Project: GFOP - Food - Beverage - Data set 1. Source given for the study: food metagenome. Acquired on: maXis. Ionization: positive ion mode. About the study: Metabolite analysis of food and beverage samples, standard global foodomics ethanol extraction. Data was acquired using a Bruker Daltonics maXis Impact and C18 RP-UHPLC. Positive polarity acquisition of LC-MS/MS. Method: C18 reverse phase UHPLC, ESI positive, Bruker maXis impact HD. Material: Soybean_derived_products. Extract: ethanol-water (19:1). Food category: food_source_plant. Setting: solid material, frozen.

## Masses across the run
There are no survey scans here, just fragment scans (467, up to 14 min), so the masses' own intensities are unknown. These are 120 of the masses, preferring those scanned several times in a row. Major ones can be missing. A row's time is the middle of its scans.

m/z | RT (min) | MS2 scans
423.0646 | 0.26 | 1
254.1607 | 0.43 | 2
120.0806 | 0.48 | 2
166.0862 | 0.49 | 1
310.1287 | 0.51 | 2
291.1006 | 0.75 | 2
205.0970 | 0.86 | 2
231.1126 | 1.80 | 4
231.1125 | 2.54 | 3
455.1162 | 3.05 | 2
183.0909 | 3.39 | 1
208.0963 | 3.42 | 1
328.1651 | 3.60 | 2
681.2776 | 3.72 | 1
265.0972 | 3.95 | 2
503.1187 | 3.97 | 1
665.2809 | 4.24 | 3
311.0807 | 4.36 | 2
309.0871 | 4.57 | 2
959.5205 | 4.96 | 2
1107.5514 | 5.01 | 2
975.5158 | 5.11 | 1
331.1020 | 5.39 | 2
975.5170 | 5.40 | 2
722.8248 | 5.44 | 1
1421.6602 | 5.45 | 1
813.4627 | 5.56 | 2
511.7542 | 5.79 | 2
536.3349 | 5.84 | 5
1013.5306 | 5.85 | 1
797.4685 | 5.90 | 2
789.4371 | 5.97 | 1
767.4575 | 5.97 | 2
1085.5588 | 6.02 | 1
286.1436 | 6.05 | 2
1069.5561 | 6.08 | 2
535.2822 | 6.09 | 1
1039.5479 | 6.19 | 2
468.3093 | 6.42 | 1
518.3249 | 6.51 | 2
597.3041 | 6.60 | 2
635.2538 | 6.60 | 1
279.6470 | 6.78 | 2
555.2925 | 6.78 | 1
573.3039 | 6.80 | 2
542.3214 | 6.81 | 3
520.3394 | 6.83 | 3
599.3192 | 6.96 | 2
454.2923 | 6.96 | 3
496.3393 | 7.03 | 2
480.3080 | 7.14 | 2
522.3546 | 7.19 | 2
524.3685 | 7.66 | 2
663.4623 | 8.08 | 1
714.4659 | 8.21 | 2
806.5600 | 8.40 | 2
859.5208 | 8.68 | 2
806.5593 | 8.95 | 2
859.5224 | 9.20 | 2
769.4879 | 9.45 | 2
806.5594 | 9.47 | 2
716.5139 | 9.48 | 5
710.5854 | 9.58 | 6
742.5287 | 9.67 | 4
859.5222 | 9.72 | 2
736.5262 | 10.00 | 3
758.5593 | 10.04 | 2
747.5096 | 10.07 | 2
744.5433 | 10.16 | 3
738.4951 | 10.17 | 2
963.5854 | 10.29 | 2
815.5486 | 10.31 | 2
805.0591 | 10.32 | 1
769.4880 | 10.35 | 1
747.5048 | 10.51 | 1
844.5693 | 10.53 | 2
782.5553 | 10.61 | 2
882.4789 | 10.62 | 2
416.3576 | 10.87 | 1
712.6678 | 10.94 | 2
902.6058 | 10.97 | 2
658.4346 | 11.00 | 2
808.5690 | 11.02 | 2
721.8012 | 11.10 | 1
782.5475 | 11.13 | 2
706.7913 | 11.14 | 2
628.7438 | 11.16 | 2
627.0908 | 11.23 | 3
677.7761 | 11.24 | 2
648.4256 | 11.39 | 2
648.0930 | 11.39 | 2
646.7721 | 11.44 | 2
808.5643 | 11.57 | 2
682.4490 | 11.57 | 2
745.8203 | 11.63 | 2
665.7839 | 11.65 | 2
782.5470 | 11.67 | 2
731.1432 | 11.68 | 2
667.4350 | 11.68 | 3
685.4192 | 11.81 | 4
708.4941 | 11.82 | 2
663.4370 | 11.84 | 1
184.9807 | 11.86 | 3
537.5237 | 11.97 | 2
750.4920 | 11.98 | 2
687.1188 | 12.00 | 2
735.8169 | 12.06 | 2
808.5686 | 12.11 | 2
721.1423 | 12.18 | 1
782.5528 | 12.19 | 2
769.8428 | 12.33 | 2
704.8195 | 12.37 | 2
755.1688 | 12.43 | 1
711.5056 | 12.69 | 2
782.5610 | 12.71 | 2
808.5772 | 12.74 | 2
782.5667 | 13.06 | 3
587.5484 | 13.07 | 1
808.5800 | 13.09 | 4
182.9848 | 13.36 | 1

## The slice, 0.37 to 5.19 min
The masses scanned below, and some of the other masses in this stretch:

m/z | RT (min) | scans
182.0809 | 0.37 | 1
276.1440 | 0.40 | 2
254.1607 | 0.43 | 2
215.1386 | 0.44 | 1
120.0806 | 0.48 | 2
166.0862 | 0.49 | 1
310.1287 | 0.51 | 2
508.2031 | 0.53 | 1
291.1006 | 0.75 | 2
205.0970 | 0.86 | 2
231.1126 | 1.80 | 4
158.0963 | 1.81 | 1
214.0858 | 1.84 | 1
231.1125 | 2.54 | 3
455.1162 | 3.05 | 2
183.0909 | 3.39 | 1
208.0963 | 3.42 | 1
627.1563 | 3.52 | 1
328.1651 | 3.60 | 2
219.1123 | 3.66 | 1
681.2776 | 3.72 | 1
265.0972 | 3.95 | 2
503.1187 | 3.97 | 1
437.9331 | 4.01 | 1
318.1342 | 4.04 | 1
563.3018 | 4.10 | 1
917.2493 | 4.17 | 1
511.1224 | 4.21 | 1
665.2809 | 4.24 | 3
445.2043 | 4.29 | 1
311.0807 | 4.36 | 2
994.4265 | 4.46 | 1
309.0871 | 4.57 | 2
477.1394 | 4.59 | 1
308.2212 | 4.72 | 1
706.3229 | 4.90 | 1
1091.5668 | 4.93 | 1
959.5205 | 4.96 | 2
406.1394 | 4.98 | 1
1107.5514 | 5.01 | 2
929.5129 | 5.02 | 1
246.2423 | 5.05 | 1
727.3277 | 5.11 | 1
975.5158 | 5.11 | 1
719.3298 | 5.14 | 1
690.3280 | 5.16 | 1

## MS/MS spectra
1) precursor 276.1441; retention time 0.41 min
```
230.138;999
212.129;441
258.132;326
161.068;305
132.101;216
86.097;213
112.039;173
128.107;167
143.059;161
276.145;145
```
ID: The ion is C12H22NO6+. Estimated probability 1.00.
Peaks:
- m/z 86.097 C5H12N+
- m/z 112.039 C5H6NO2+
- m/z 128.107 C7H14NO+
- m/z 132.101 C6H14NO2+
- m/z 230.138 C11H20NO4+ (CH2O2 lost)
- m/z 258.132 C12H20NO5+ (H2O lost)
- m/z 276.145 C12H22NO6+ precursor
Candidates for C12H23NO7 [M+H-H2O]+, with the chance of each:
- CC(C)CC(NCC(=O)C(O)C(O)C(O)CO)C(=O)O (0.18)
- CC(C)CC(NC(C=O)C(O)C(O)C(O)CO)C(=O)O (0.16)
- something else (0.66)

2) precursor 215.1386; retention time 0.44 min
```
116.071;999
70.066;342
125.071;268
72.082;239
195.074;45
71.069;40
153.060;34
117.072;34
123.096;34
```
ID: Likely formula C10H18N2O3 ([M+H]+, ion C10H19N2O3+). Estimated probability 1.00. Class: Carboxylic acids and derivatives.
Peaks:
- m/z 72.082 C4H10N+
- m/z 116.071 C5H10NO2+ (C5H9NO lost)
- m/z 125.071 C6H9N2O+ (C4H10O2 lost)

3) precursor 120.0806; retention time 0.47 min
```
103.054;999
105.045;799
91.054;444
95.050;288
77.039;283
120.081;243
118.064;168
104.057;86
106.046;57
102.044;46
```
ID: The ion is C8H10N+. May be an in-source fragment. Estimated probability 1.00.
Peaks:
- m/z 77.039 C6H5+ (C2H5N lost)
- m/z 91.054 C7H7+ (CH3N lost)
- m/z 103.054 C8H7+ (NH3 lost)
- m/z 120.081 C8H10N+ precursor

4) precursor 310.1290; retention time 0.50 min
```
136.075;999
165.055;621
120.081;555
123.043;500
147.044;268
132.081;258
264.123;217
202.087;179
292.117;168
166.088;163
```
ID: The ion is C15H20NO6+. Estimated probability 0.99. Class: Carboxylic acids and derivatives.
Peaks:
- m/z 120.081 C8H10N+
- m/z 123.043 C7H7O2+
- m/z 132.081 C9H10N+
- m/z 136.075 C8H10NO+
- m/z 147.044 C9H7O2+
- m/z 165.055 C9H9O3+
- m/z 202.087 C12H12NO2+
- m/z 264.123 C14H18NO4+ (CH2O2 lost)
- m/z 292.117 C15H18NO5+ (H2O lost)

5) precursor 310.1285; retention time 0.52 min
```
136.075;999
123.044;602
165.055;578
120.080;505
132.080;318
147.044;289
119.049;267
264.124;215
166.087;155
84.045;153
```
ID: The ion is C15H20NO6+. Estimated probability 0.99.
Peaks:
- m/z 84.045 C4H6NO+
- m/z 119.049 C8H7O+
- m/z 120.080 C8H10N+
- m/z 123.044 C7H7O2+
- m/z 132.080 C9H10N+
- m/z 136.075 C8H10NO+
- m/z 147.044 C9H7O2+
- m/z 165.055 C9H9O3+
- m/z 166.087 C9H12NO2+
Candidates for C15H21NO7 [M+H-H2O]+, with the chance of each:
- O=CC(NC(Cc1ccccc1)C(=O)O)C(O)C(O)C(O)CO (0.27)
- something else (0.73)

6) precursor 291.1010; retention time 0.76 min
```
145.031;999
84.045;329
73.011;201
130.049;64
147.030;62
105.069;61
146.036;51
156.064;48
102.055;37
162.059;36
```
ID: Level 3: C11H18N2O5S | [M+H]+ | Glutamyl-S-allylcysteine or isomer | C=CCSCC(NC(=O)CCC(N)C(=O)O)C(=O)O.
Peaks:
- m/z 73.011 C3H5S+
- m/z 84.045 C4H6NO+
- m/z 130.049 C5H8NO3+
- m/z 145.031 C6H9O2S+
- m/z 162.059 C6H12NO2S+

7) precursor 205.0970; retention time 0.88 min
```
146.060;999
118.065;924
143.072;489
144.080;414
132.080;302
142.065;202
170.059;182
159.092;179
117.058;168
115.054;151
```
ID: Tryptophan, C11H12N2O2, [M+H]+, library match (level 2). SMILES NC(Cc1c[nH]c2ccccc12)C(=O)O Stereochemistry is not determined.
Peaks:
- m/z 115.054 C9H7+ (C2H6N2O2 lost)
- m/z 117.058 C8H7N+•
- m/z 118.065 C8H8N+ (C3H5NO2 lost)
- m/z 132.080 C9H10N+ (C2H3NO2 lost)
- m/z 142.065 C10H8N+ (CH5NO2 lost)
- m/z 143.072 C10H9N+•
- m/z 144.080 C10H10N+ (CH3NO2 lost)
- m/z 146.060 C9H8NO+ (C2H5NO lost)
- m/z 159.092 C10H11N2+ tryptophan immonium
- m/z 170.059 C11H8NO+ (H2O + NH3 lost)

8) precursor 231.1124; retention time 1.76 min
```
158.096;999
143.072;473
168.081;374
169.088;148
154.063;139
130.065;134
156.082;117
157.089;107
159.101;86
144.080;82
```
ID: [M+H]+ of Tetrahydroharman-3-carboxylic acid (C13H14N2O2); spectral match. CC1NC(C(=O)O)Cc2c1[nH]c1ccccc21 No standard was run, so an isomer is possible. Belongs to Alkaloids and derivatives / Harmala alkaloids.
Peaks:
- m/z 130.065 C9H8N+ indolylmethyl (quinolinium)
- m/z 143.072 C10H9N+•
- m/z 144.080 C10H10N+ (C3H5NO2 lost)
- m/z 157.089 C11H11N+•
- m/z 158.096 C11H12N+ (C2H3NO2 lost)
- m/z 168.081 C12H10N+ (CH5NO2 lost)
- m/z 169.088 C12H11N+•

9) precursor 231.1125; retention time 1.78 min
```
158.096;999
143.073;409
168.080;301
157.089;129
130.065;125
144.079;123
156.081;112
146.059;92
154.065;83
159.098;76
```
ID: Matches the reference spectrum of Tetrahydroharman-3-carboxylic acid. Formula C13H14N2O2, ion [M+H]+, structure c12c([nH]c3ccccc13)C(C)NC(C(=O)O)C2. Isomers are not excluded.
Peaks:
- m/z 130.065 C9H8N+ indolylmethyl (quinolinium)
- m/z 143.073 C10H9N+•
- m/z 146.059 C9H8NO+ (C4H7NO lost)
- m/z 154.065 C11H8N+ (C2H7NO2 lost)
- m/z 156.081 C11H10N+ (C2H5NO2 lost)
- m/z 157.089 C11H11N+•
- m/z 158.096 C11H12N+ (C2H3NO2 lost)
- m/z 168.080 C12H10N+ (CH5NO2 lost)

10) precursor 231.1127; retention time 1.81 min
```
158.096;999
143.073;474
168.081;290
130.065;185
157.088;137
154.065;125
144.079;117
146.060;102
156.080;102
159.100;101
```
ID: Tetrahydroharman-3-carboxylic acid, C13H14N2O2, [M+H]+, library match (level 2). SMILES CC1NC(C(=O)O)Cc2c1[nH]c1ccccc21 Stereochemistry is not determined.
Peaks:
- m/z 130.065 C9H8N+ indolylmethyl (quinolinium)
- m/z 143.073 C10H9N+•
- m/z 146.060 C9H8NO+ (C4H7NO lost)
- m/z 154.065 C11H8N+ (C2H7NO2 lost)
- m/z 156.080 C11H10N+ (C2H5NO2 lost)
- m/z 157.088 C11H11N+•
- m/z 158.096 C11H12N+ (C2H3NO2 lost)
- m/z 168.081 C12H10N+ (CH5NO2 lost)

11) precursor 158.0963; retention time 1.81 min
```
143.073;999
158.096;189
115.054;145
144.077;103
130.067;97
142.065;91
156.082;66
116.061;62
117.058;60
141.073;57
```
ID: The ion is C11H12N+. May be an in-source fragment. Estimated probability 1.00.
Peaks:
- m/z 115.054 C9H7+ (C2H5N lost)
- m/z 142.065 C10H8N+ (CH4 lost)
- m/z 143.073 C10H9N+•
- m/z 158.096 C11H12N+ precursor

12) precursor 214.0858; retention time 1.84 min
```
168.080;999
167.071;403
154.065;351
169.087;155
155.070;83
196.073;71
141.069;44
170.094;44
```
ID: Appears at about the same time as scan 8, and the two masses fit one molecule, C13H14N2O2, as [M+H]+ there and [M+H-NH3]+ here. That would make the ion C13H12NO2+.
Peaks:
- m/z 141.069 C11H9+ (C2H3NO2 lost)
- m/z 154.065 C11H8N+ (C2H4O2 lost)
- m/z 168.080 C12H10N+ (CH2O2 lost)
- m/z 169.087 C12H11N+•
Candidates for C13H11NO2 [M+H]+, with the chance of each:
- 5-(1H-indol-3-yl)penta-2,4-dienoic acid, O=C(O)C=CC=Cc1c[nH]c2ccccc12 (0.05)
- 2-(3H-pyrrolo[1,2-a]indol-3-yl)acetic acid, O=C(O)CC1C=Cn2c1cc1ccccc12 (0.05)
- something else (0.90)

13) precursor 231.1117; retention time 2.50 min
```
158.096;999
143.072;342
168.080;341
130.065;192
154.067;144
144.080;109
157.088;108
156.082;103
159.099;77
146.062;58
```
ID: [M+H]+, C13H14N2O2, CC1NC(C(=O)O)Cc2c1[nH]c1ccccc21, Tetrahydroharman-3-carboxylic acid [level 2].
Peaks:
- m/z 130.065 C9H8N+ indolylmethyl (quinolinium)
- m/z 143.072 C10H9N+•
- m/z 144.080 C10H10N+ (C3H5NO2 lost)
- m/z 157.088 C11H11N+•
- m/z 158.096 C11H12N+ (C2H3NO2 lost)
- m/z 168.080 C12H10N+ (CH5NO2 lost)

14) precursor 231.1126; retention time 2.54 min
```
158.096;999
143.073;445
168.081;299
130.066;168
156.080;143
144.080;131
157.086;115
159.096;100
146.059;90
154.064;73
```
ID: Level 2: Tetrahydroharman-3-carboxylic acid | C13H14N2O2 | [M+H]+ | CC1NC(C(=O)O)Cc2c1[nH]c1ccccc21.
Peaks:
- m/z 130.066 C9H8N+ indolylmethyl (quinolinium)
- m/z 143.073 C10H9N+•
- m/z 144.080 C10H10N+ (C3H5NO2 lost)
- m/z 146.059 C9H8NO+ (C4H7NO lost)
- m/z 156.080 C11H10N+ (C2H5NO2 lost)
- m/z 158.096 C11H12N+ (C2H3NO2 lost)
- m/z 168.081 C12H10N+ (CH5NO2 lost)

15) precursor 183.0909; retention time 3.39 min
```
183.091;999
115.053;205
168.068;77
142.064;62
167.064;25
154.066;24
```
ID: The ion is C12H11N2+. Estimated probability 1.00.
Peaks:
- m/z 115.053 C9H7+ (C3H4N2 lost)
- m/z 142.064 C10H8N+ (C2H3N lost)
- m/z 168.068 C11H8N2+•
- m/z 183.091 C12H11N2+ precursor

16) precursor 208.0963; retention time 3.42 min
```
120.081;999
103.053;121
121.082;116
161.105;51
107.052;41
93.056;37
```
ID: [M+H]+ of C11H13NO3; best candidate, uncertain: N-acetylphenylalanine, CC(=O)NC(Cc1ccccc1)C(=O)O. Estimated probability 0.69. Class: Carboxylic acids and derivatives. This scan alone may not settle the call.
Peaks:
- m/z 103.053 C8H7+
- m/z 120.081 C8H10N+ (C3H4O3 lost)
Candidates for C11H13NO3 [M+H]+, with the chance of each:
- N-acetylphenylalanine, CC(=O)NC(Cc1ccccc1)C(=O)O (0.69)
- something else (0.31)

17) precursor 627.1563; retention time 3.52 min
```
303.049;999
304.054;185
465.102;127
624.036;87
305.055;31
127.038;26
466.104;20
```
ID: The ion is C27H31O17+. Estimated probability 0.99. Class: Flavonoids.
Peaks:
- m/z 303.049 C15H11O7+
- m/z 465.102 C21H21O12+
Candidates, with the chance of each:
- Delphinidin 3,5-diglucoside, OCC1OC(Oc2cc3c(OC4OC(CO)C(O)C(O)C4O)cc(O)cc3[o+]c2-c2cc(O)c(O)c(O)c2)C(O)C(O)C1O as [M]+ (0.18)
- q-Gal-glu, O=c1c(OC2OC(CO)C(O)C(O)C2O)c(-c2ccc(O)c(O)c2)oc2cc(OC3OC(CO)C(O)C(O)C3O)cc(O)c12 as [M+H]+ (0.08)
- something else (0.74)

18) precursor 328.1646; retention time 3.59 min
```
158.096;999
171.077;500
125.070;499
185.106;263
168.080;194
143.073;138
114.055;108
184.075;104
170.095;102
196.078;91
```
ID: Likely formula C18H21N3O3 ([M+H]+, ion C18H22N3O3+). Estimated probability 1.00. Class: Harmala alkaloids.
Peaks:
- m/z 114.055 C5H8NO2+
- m/z 125.070 C6H9N2O+
- m/z 143.073 C10H9N+•
- m/z 158.096 C11H12N+
- m/z 168.080 C12H10N+
- m/z 170.095 C12H12N+
- m/z 171.077 C7H11N2O3+
- m/z 184.075 C12H10NO+
- m/z 185.106 C12H13N2+
Candidates for C18H21N3O3 [M+H]+, with the chance of each:
- CC1NC(C(=O)N2CCCC2C(=O)O)Cc2c1[nH]c1ccccc21 (in silico) (0.17)
- something else (0.83)

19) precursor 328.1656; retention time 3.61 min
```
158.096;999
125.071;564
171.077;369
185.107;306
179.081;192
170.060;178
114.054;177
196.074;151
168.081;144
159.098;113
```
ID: Likely formula C18H21N3O3 ([M+H]+, ion C18H22N3O3+). Estimated probability 0.98. Class: Harmala alkaloids.
Peaks:
- m/z 114.054 C5H8NO2+
- m/z 125.071 C6H9N2O+
- m/z 158.096 C11H12N+
- m/z 168.081 C12H10N+
- m/z 170.060 C11H8NO+
- m/z 179.081 C9H11N2O2+
- m/z 185.107 C12H13N2+
Candidates for C18H21N3O3 [M+H]+, with the chance of each:
- CC1NC(C(=O)N2CCCC2C(=O)O)Cc2c1[nH]c1ccccc21 (in silico) (0.17)
- something else (0.83)

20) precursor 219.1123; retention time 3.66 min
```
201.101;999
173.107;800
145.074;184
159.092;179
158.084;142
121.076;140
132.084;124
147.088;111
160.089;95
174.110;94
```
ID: The ion is C12H15N2O2+. This ion alone may not settle the call. Estimated probability 0.92.
Peaks:
- m/z 121.076 C7H9N2+ (C5H6O2 lost)
- m/z 158.084 C10H10N2+•
- m/z 159.092 C10H11N2+ (C2H4O2 lost)
- m/z 173.107 C11H13N2+ (CH2O2 lost)
- m/z 201.101 C12H13N2O+ (H2O lost)

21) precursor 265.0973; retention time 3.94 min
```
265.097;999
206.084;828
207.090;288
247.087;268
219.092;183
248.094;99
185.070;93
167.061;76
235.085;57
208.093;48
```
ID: Likely Perlolyrine, OCc1ccc(-c2nccc3c2[nH]c2ccccc23)o1 (C16H12N2O2, [M+H]+). Estimated probability 0.74.
Peaks:
- m/z 185.070 C11H9N2O+ (C5H4O lost)
- m/z 206.084 C14H10N2+•
- m/z 219.092 C15H11N2+ (CH2O2 lost)
- m/z 235.085 C15H11N2O+ (CH2O lost)
- m/z 247.087 C16H11N2O+ (H2O lost)
- m/z 248.094 C16H12N2O+•
- m/z 265.097 C16H13N2O2+ precursor
Candidates for C16H12N2O2 [M+H]+, with the chance of each:
- Perlolyrine, OCc1ccc(-c2nccc3c2[nH]c2ccccc23)o1 (0.74)
- something else (0.26)

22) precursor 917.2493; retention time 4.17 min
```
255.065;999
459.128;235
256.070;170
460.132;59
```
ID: The ion is C46H45O20+. Estimated probability 0.95.
Peaks:
- m/z 255.065 C15H11O4+
- m/z 459.128 C23H23O10+

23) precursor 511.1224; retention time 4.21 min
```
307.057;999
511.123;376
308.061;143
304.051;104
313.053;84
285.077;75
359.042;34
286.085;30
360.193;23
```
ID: Likely formula C24H24O11 ([M+Na]+, ion C24H24NaO11+). Estimated probability 0.96.
Peaks:
- m/z 307.057 C16H12NaO5+
- m/z 313.053 C11H14NaO9+
- m/z 511.123 C24H24NaO11+ precursor
Candidates for C24H24O11 [M+Na]+, with the chance of each:
- Acetylglycitin, COc1cc2c(=O)c(-c3ccc(O)cc3)coc2cc1OC1OC(COC(C)=O)C(O)C(O)C1O (0.11)
- something else (0.89)

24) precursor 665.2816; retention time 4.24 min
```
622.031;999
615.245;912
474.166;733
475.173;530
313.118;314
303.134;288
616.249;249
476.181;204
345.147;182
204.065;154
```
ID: Likely formula C34H40N4O10 ([M+H]+, ion C34H41N4O10+). Estimated probability 0.91. Class: Tetrapyrroles and derivatives.
Peaks:
- m/z 204.065 C11H10NO3+
- m/z 303.134 C16H19N2O4+
- m/z 313.118 C17H17N2O4+
- m/z 345.147 C23H21O3+
- m/z 475.173 C28H27O7+
- m/z 476.181 C26H26N3O6+
- m/z 615.245 C33H35N4O8+

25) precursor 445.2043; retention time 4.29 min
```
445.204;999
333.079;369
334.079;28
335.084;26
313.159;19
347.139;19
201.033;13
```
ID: Tentatively 1-Octen-3-yl primeveroside, C=CC(CCCCC)OC1OC(COC2OCC(O)C(O)C2O)C(O)C(O)C1O or a related isomer (C19H34O10, [M+Na]+). Estimated probability 0.62.
Peaks:
- m/z 333.079 C11H18NaO10+
- m/z 445.204 C19H34NaO10+ precursor
Candidates for C19H34O10 [M+Na]+, with the chance of each:
- 1-Octen-3-yl primeveroside, C=CC(CCCCC)OC1OC(COC2OCC(O)C(O)C2O)C(O)C(O)C1O (0.33)
- something else (0.67)

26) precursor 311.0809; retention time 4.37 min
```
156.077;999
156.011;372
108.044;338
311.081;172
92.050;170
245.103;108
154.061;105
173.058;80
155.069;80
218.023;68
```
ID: Likely Sulfadimethoxine, COc1cc(NS(=O)(=O)c2ccc(N)cc2)nc(OC)n1 (C12H14N4O4S, [M+H]+). Estimated probability 0.79. Class: Benzene and substituted derivatives.
Peaks:
- m/z 92.050 C6H6N+
- m/z 108.044 C6H6NO+
- m/z 154.061 C6H8N3O2+
- m/z 156.011 C6H6NO2S+
- m/z 156.077 C6H10N3O2+
- m/z 218.023 C6H8N3O4S+ (C6H7N lost)
- m/z 245.103 C12H13N4O2+ (H2O2S lost)
- m/z 311.081 C12H15N4O4S+ precursor
Candidates for C12H14N4O4S [M+H]+, with the chance of each:
- Sulfadimethoxine, COc1cc(NS(=O)(=O)c2ccc(N)cc2)nc(OC)n1 (0.79)
- sulphamoprine, COc1cc(OC)nc(NS(=O)(=O)c2ccc(N)cc2)n1 (0.09)
- Sulfadoxine, COc1ncnc(NS(=O)(=O)c2ccc(N)cc2)c1OC (0.05)
- something else (0.07)

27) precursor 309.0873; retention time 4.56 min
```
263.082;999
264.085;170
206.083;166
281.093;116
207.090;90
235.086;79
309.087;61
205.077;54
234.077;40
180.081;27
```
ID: Likely Flazin, O=C(O)c1cc2c([nH]c3ccccc32)c(-c2ccc(CO)o2)n1 (C17H12N2O4, [M+H]+). Estimated probability 0.81. Class: Harmala alkaloids.
Peaks:
- m/z 206.083 C14H10N2+•
- m/z 207.090 C14H11N2+
- m/z 235.086 C15H11N2O+ (C2H2O3 lost)
- m/z 263.082 C16H11N2O2+ (CH2O2 lost)
- m/z 281.093 C16H13N2O3+ (CO lost)
- m/z 309.087 C17H13N2O4+ precursor
Candidates for C17H12N2O4 [M+H]+, with the chance of each:
- Flazin, O=C(O)c1cc2c([nH]c3ccccc32)c(-c2ccc(CO)o2)n1 (0.81)
- something else (0.19)

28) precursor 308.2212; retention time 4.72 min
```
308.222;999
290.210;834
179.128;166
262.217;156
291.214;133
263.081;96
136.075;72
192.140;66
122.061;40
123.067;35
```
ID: The ion is C18H30NO3+. This scan alone may not settle the call. Estimated probability 0.97.
Peaks:
- m/z 136.075 C8H10NO+
- m/z 290.210 C18H28NO2+ (H2O lost)
- m/z 308.222 C18H30NO3+ precursor

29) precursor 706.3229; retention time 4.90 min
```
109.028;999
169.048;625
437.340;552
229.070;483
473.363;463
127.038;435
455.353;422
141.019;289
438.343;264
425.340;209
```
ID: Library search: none. No formula scored well. By mass alone: 109.028 C6H5O2+.

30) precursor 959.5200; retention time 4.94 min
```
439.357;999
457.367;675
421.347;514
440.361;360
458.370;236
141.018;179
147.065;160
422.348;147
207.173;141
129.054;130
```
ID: Tentatively CC1OC(OC2C(OC3C(OC4CCC5(C)C(CCC6(C)C5CC=C5C7CC(C)(CO)CC(O)C7(C)CCC56C)C4(C)CO)OC(C(=O)O)C(O)C3O)OC(CO)C(O)C2O)C(O)C(O)C1O or a related isomer (C48H78O19, [M+H]+). Estimated probability 0.53.
Peaks:
- m/z 129.054 C6H9O3+
- m/z 141.018 C6H5O4+
- m/z 147.065 C6H11O4+
- m/z 207.173 C14H23O+
- m/z 421.347 C30H45O+
- m/z 439.357 C30H47O2+
- m/z 457.367 C30H49O3+
Candidates for C48H78O19 [M+H]+, with the chance of each:
- CC1OC(OC2C(OC3C(OC4CCC5(C)C(CCC6(C)C5CC=C5C7CC(C)(CO)CC(O)C7(C)CCC56C)C4(C)CO)OC(C(=O)O)C(O)C3O)OC(CO)C(O)C2O)C(O)C(O)C1O (0.26)
- soyasaponin A3, CC1OC(OC2C(OC3C(OC4CCC5(C)C(CCC6(C)C5CC=C5C7CC(C)(C)C(O)C(O)C7(C)CCC56C)C4(C)CO)OC(C(=O)O)C(O)C3O)OC(CO)C(O)C2O)C(O)C(O)C1O (0.11)
- CC1OC(OC2C(OC3C(OC4CCC5(C)C(CCC6(C)C5CC=C5C7CC(C)(CO)C(C)C(O)C7(C)CCC56C)C4CO)OC(C(=O)O)C(O)C3O)OC(CO)C(O)C2O)C(O)C(O)C1O (0.05)
- something else (0.58)

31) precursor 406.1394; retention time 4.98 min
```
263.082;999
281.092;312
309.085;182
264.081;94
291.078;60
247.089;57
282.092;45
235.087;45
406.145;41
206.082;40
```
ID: Likely formula C22H19N3O5 ([M+H]+, ion C22H20N3O5+). Estimated probability 0.98.
Peaks:
- m/z 235.087 C15H11N2O+
- m/z 263.082 C16H11N2O2+
- m/z 281.092 C16H13N2O3+
- m/z 282.092 C20H12NO+
- m/z 309.085 C17H13N2O4+ (C5H7NO lost)
Candidates for C22H19N3O5 [M+H]+, with the chance of each:
- O=C(O)C1CCCN1C(=O)c1cc2c([nH]c3ccccc32)c(-c2ccc(CO)o2)n1 (in silico) (0.21)
- something else (0.79)

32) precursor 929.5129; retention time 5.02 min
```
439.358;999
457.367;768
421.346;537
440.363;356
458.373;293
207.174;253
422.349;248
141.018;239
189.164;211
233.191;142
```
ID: Likely formula C47H76O18 ([M+H]+, ion C47H77O18+). Estimated probability 0.98. Class: Prenol lipids.
Peaks:
- m/z 141.018 C6H5O4+
- m/z 189.164 C14H21+
- m/z 207.174 C14H23O+
- m/z 233.191 C16H25O+
- m/z 421.346 C30H45O+
- m/z 439.358 C30H47O2+
- m/z 457.367 C30H49O3+
- m/z 458.373 C30H50O3+•
Candidates for C47H76O18 [M+H]+, with the chance of each:
- CC1OC(OC2C(OC3C(OC4CCC5(C)C(CCC6(C)C5CC=C5C7CC(C)(CO)CC(O)C7(C)CCC56C)C4(C)CO)OC(C(=O)O)C(O)C3O)OCC(O)C2O)C(O)C(O)C1O (0.28)
- CC1OC(OC2C(OC3C(OC4CCC5(C)C(CCC6(C)C5CC=C5C7CC(C)(C)C(O)C(O)C7(C)CCC56C)C4(C)CO)OC(C(=O)O)C(O)C3O)OCC(O)C2O)C(O)C(O)C1O (0.03)
- something else (0.69)

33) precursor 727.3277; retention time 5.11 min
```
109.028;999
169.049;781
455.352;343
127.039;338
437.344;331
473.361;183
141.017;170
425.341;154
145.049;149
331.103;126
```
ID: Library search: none. No formula scored well. By mass alone: 127.039 C6H7O3+, 109.028 C6H5O2+.

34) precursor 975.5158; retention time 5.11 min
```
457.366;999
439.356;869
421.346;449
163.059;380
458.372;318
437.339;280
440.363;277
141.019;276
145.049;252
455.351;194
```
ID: Likely formula C48H78O20 ([M+H]+, ion C48H79O20+). Estimated probability 0.93.
Peaks:
- m/z 141.019 C6H5O4+
- m/z 145.049 C6H9O4+
- m/z 163.059 C6H11O5+
- m/z 421.346 C30H45O+
- m/z 437.339 C30H45O2+
- m/z 439.356 C30H47O2+
- m/z 455.351 C30H47O3+
- m/z 457.366 C30H49O3+

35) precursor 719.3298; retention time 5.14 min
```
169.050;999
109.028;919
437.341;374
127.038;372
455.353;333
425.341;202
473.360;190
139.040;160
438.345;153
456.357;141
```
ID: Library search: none. No formula scored well. By mass alone: 109.028 C6H5O2+.

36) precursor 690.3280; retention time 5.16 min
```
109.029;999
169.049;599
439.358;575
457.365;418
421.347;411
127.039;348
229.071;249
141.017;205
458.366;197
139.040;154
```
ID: [2M+NH4]+ of C20H20N2O3; best candidate, uncertain: COc1cc(C=CC(=O)NCCc2c[nH]c3ccccc23)ccc1O. This ion alone may not settle the call. Estimated probability 0.54.
Peaks:
- m/z 109.029 C6H5O2+
- m/z 127.039 C6H7O3+
- m/z 141.017 C6H5O4+
- m/z 169.049 C8H9O4+

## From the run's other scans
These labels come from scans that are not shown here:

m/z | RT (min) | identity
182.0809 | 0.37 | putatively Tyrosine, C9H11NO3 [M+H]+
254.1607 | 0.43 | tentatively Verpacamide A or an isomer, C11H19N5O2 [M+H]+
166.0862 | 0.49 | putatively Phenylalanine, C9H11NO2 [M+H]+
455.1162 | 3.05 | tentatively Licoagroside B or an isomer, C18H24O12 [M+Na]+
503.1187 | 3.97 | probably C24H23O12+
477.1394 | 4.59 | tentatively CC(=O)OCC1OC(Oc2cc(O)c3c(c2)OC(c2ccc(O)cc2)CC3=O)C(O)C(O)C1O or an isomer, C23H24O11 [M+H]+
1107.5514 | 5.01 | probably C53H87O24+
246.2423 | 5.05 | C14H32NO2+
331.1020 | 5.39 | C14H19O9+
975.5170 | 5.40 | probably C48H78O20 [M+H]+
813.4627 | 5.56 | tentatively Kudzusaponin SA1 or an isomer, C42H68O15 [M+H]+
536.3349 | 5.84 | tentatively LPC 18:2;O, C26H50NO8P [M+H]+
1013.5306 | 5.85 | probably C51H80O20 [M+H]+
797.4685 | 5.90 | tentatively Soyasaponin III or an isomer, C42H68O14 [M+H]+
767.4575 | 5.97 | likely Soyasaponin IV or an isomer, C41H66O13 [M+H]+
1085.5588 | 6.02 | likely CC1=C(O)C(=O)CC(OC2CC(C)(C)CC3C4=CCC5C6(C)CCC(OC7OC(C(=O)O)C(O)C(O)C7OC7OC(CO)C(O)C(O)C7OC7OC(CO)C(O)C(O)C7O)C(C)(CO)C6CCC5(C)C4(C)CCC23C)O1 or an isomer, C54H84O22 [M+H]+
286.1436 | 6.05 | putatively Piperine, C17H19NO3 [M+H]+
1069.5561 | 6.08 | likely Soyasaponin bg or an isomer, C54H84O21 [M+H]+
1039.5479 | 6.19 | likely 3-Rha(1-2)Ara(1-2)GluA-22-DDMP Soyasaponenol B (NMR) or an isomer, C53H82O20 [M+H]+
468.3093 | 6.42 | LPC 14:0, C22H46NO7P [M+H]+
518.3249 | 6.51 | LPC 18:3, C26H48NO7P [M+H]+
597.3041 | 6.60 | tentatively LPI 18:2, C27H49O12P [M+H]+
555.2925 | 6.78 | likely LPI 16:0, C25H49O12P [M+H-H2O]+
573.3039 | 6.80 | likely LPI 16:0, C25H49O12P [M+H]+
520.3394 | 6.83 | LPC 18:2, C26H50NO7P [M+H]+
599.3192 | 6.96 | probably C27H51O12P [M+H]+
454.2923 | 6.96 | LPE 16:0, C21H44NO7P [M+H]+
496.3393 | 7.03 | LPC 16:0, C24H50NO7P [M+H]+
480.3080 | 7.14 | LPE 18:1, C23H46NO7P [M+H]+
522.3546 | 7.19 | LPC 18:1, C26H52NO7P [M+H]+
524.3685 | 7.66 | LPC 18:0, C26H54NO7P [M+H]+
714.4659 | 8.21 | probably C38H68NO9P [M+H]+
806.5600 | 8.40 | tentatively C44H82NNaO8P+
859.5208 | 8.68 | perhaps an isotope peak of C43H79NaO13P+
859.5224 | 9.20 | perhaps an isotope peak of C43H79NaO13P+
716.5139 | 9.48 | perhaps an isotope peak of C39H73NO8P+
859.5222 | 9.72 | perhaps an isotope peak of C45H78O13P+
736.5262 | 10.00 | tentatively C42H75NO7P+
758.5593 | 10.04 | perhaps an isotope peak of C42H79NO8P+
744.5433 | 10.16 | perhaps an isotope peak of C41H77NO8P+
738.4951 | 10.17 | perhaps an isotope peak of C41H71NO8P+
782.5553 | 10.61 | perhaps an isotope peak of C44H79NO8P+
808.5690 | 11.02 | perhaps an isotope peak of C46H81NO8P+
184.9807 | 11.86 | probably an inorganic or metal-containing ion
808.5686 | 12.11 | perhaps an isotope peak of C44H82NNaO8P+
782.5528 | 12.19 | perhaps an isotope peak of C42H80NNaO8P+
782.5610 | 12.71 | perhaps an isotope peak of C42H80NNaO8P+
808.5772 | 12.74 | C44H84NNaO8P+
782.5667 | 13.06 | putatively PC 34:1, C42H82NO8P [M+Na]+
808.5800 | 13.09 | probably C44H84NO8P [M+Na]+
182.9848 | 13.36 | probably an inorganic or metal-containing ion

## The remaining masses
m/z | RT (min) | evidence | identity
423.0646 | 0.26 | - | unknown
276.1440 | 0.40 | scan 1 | C12H22NO6+
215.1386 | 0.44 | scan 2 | probably C10H18N2O3 [M+H]+
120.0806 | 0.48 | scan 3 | C8H10N+
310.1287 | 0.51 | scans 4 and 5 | C15H20NO6+
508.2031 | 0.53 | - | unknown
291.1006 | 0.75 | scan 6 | tentatively Glutamyl-S-allylcysteine or an isomer, C11H18N2O5S [M+H]+
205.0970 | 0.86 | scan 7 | putatively Tryptophan, C11H12N2O2 [M+H]+
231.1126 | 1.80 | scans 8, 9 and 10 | putatively Tetrahydroharman-3-carboxylic acid, C13H14N2O2 [M+H]+
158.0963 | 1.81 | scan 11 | C11H12N+
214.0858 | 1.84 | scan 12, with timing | probably [M+H-NH3]+ of the molecule that gives 231.1126 (putatively Tetrahydroharman-3-carboxylic acid)
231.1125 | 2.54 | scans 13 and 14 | putatively Tetrahydroharman-3-carboxylic acid, C13H14N2O2 [M+H]+
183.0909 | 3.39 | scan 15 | C12H11N2+
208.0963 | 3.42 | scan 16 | tentatively N-acetylphenylalanine, C11H13NO3 [M+H]+
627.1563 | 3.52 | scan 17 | C27H31O17+
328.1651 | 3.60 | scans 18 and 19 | probably C18H21N3O3 [M+H]+
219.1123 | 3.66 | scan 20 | probably C12H15N2O2+
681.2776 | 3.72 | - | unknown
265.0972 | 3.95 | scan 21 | likely Perlolyrine, C16H12N2O2 [M+H]+
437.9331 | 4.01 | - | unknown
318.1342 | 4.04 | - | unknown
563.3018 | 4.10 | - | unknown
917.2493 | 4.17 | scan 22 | C46H45O20+
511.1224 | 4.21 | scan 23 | probably C24H24O11 [M+Na]+
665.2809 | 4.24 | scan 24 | probably C34H40N4O10 [M+H]+
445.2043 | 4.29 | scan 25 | tentatively 1-Octen-3-yl primeveroside or an isomer, C19H34O10 [M+Na]+
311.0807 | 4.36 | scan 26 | likely Sulfadimethoxine, C12H14N4O4S [M+H]+, often an added standard
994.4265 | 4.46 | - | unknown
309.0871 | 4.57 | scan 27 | likely Flazin, C17H12N2O4 [M+H]+
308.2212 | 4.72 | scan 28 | probably C18H30NO3+
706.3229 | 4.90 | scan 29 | unknown
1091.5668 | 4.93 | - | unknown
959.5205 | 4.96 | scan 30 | tentatively CC1OC(OC2C(OC3C(OC4CCC5(C)C(CCC6(C)C5CC=C5C7CC(C)(CO)CC(O)C7(C)CCC56C)C4(C)CO)OC(C(=O)O)C(O)C3O)OC(CO)C(O)C2O)C(O)C(O)C1O or an isomer, C48H78O19 [M+H]+
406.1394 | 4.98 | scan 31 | probably C22H19N3O5 [M+H]+
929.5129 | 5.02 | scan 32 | probably C47H76O18 [M+H]+
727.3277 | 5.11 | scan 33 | unknown
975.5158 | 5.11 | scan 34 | probably C48H78O20 [M+H]+
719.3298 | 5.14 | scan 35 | unknown
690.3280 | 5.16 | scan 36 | tentatively COc1cc(C=CC(=O)NCCc2c[nH]c3ccccc23)ccc1O, C20H20N2O3 [2M+NH4]+
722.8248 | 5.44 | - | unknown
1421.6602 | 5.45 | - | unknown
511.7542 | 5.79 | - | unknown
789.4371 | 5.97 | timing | probably [M+Na]+ of the molecule that gives 767.4575 (likely Soyasaponin IV or an isomer)
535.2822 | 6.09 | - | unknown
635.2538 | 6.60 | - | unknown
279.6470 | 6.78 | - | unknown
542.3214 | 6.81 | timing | probably [M+Na]+ of the molecule that gives 520.3394 (LPC 18:2)
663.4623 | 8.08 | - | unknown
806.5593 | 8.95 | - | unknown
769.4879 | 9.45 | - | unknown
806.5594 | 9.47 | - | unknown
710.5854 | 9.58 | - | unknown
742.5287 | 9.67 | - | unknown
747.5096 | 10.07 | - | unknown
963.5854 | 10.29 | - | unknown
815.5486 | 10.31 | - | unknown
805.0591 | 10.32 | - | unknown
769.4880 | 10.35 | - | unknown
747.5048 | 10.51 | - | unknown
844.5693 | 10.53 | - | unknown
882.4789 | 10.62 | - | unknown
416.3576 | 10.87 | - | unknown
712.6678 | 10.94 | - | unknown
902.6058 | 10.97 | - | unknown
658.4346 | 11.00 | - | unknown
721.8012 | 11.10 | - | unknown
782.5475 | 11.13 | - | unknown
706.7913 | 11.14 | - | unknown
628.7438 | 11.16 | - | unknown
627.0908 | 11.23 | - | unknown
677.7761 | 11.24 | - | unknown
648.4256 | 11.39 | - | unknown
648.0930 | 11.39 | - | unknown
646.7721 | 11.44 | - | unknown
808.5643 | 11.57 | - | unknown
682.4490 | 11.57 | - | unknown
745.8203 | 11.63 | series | probably a PEG-type polymer or detergent, in a series 44.026 Da apart in neutral mass
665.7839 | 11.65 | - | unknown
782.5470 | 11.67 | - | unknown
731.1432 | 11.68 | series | probably a PEG-type polymer or detergent, in a series 44.026 Da apart in neutral mass
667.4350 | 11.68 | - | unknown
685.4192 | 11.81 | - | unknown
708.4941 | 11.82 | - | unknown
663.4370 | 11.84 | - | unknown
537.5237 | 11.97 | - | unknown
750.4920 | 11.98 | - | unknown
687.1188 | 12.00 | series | probably a PEG-type polymer or detergent, in a series 44.026 Da apart in neutral mass
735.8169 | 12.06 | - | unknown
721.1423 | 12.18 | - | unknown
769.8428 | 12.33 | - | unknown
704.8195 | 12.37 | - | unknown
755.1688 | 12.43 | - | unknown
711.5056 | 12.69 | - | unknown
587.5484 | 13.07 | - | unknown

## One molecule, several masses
- At 1.80 min, 2 masses probably come from one molecule, putatively Tetrahydroharman-3-carboxylic acid (C13H14N2O2): 231.1126 [M+H]+ and 214.0858 [M+H-NH3]+.
- At 5.97 min, 2 masses probably come from one molecule, likely Soyasaponin IV or an isomer (C41H66O13): 767.4575 [M+H]+ and 789.4371 [M+Na]+.
- At 6.83 min, 2 masses probably come from one molecule, LPC 18:2 (C26H50NO7P): 520.3394 [M+H]+ and 542.3214 [M+Na]+.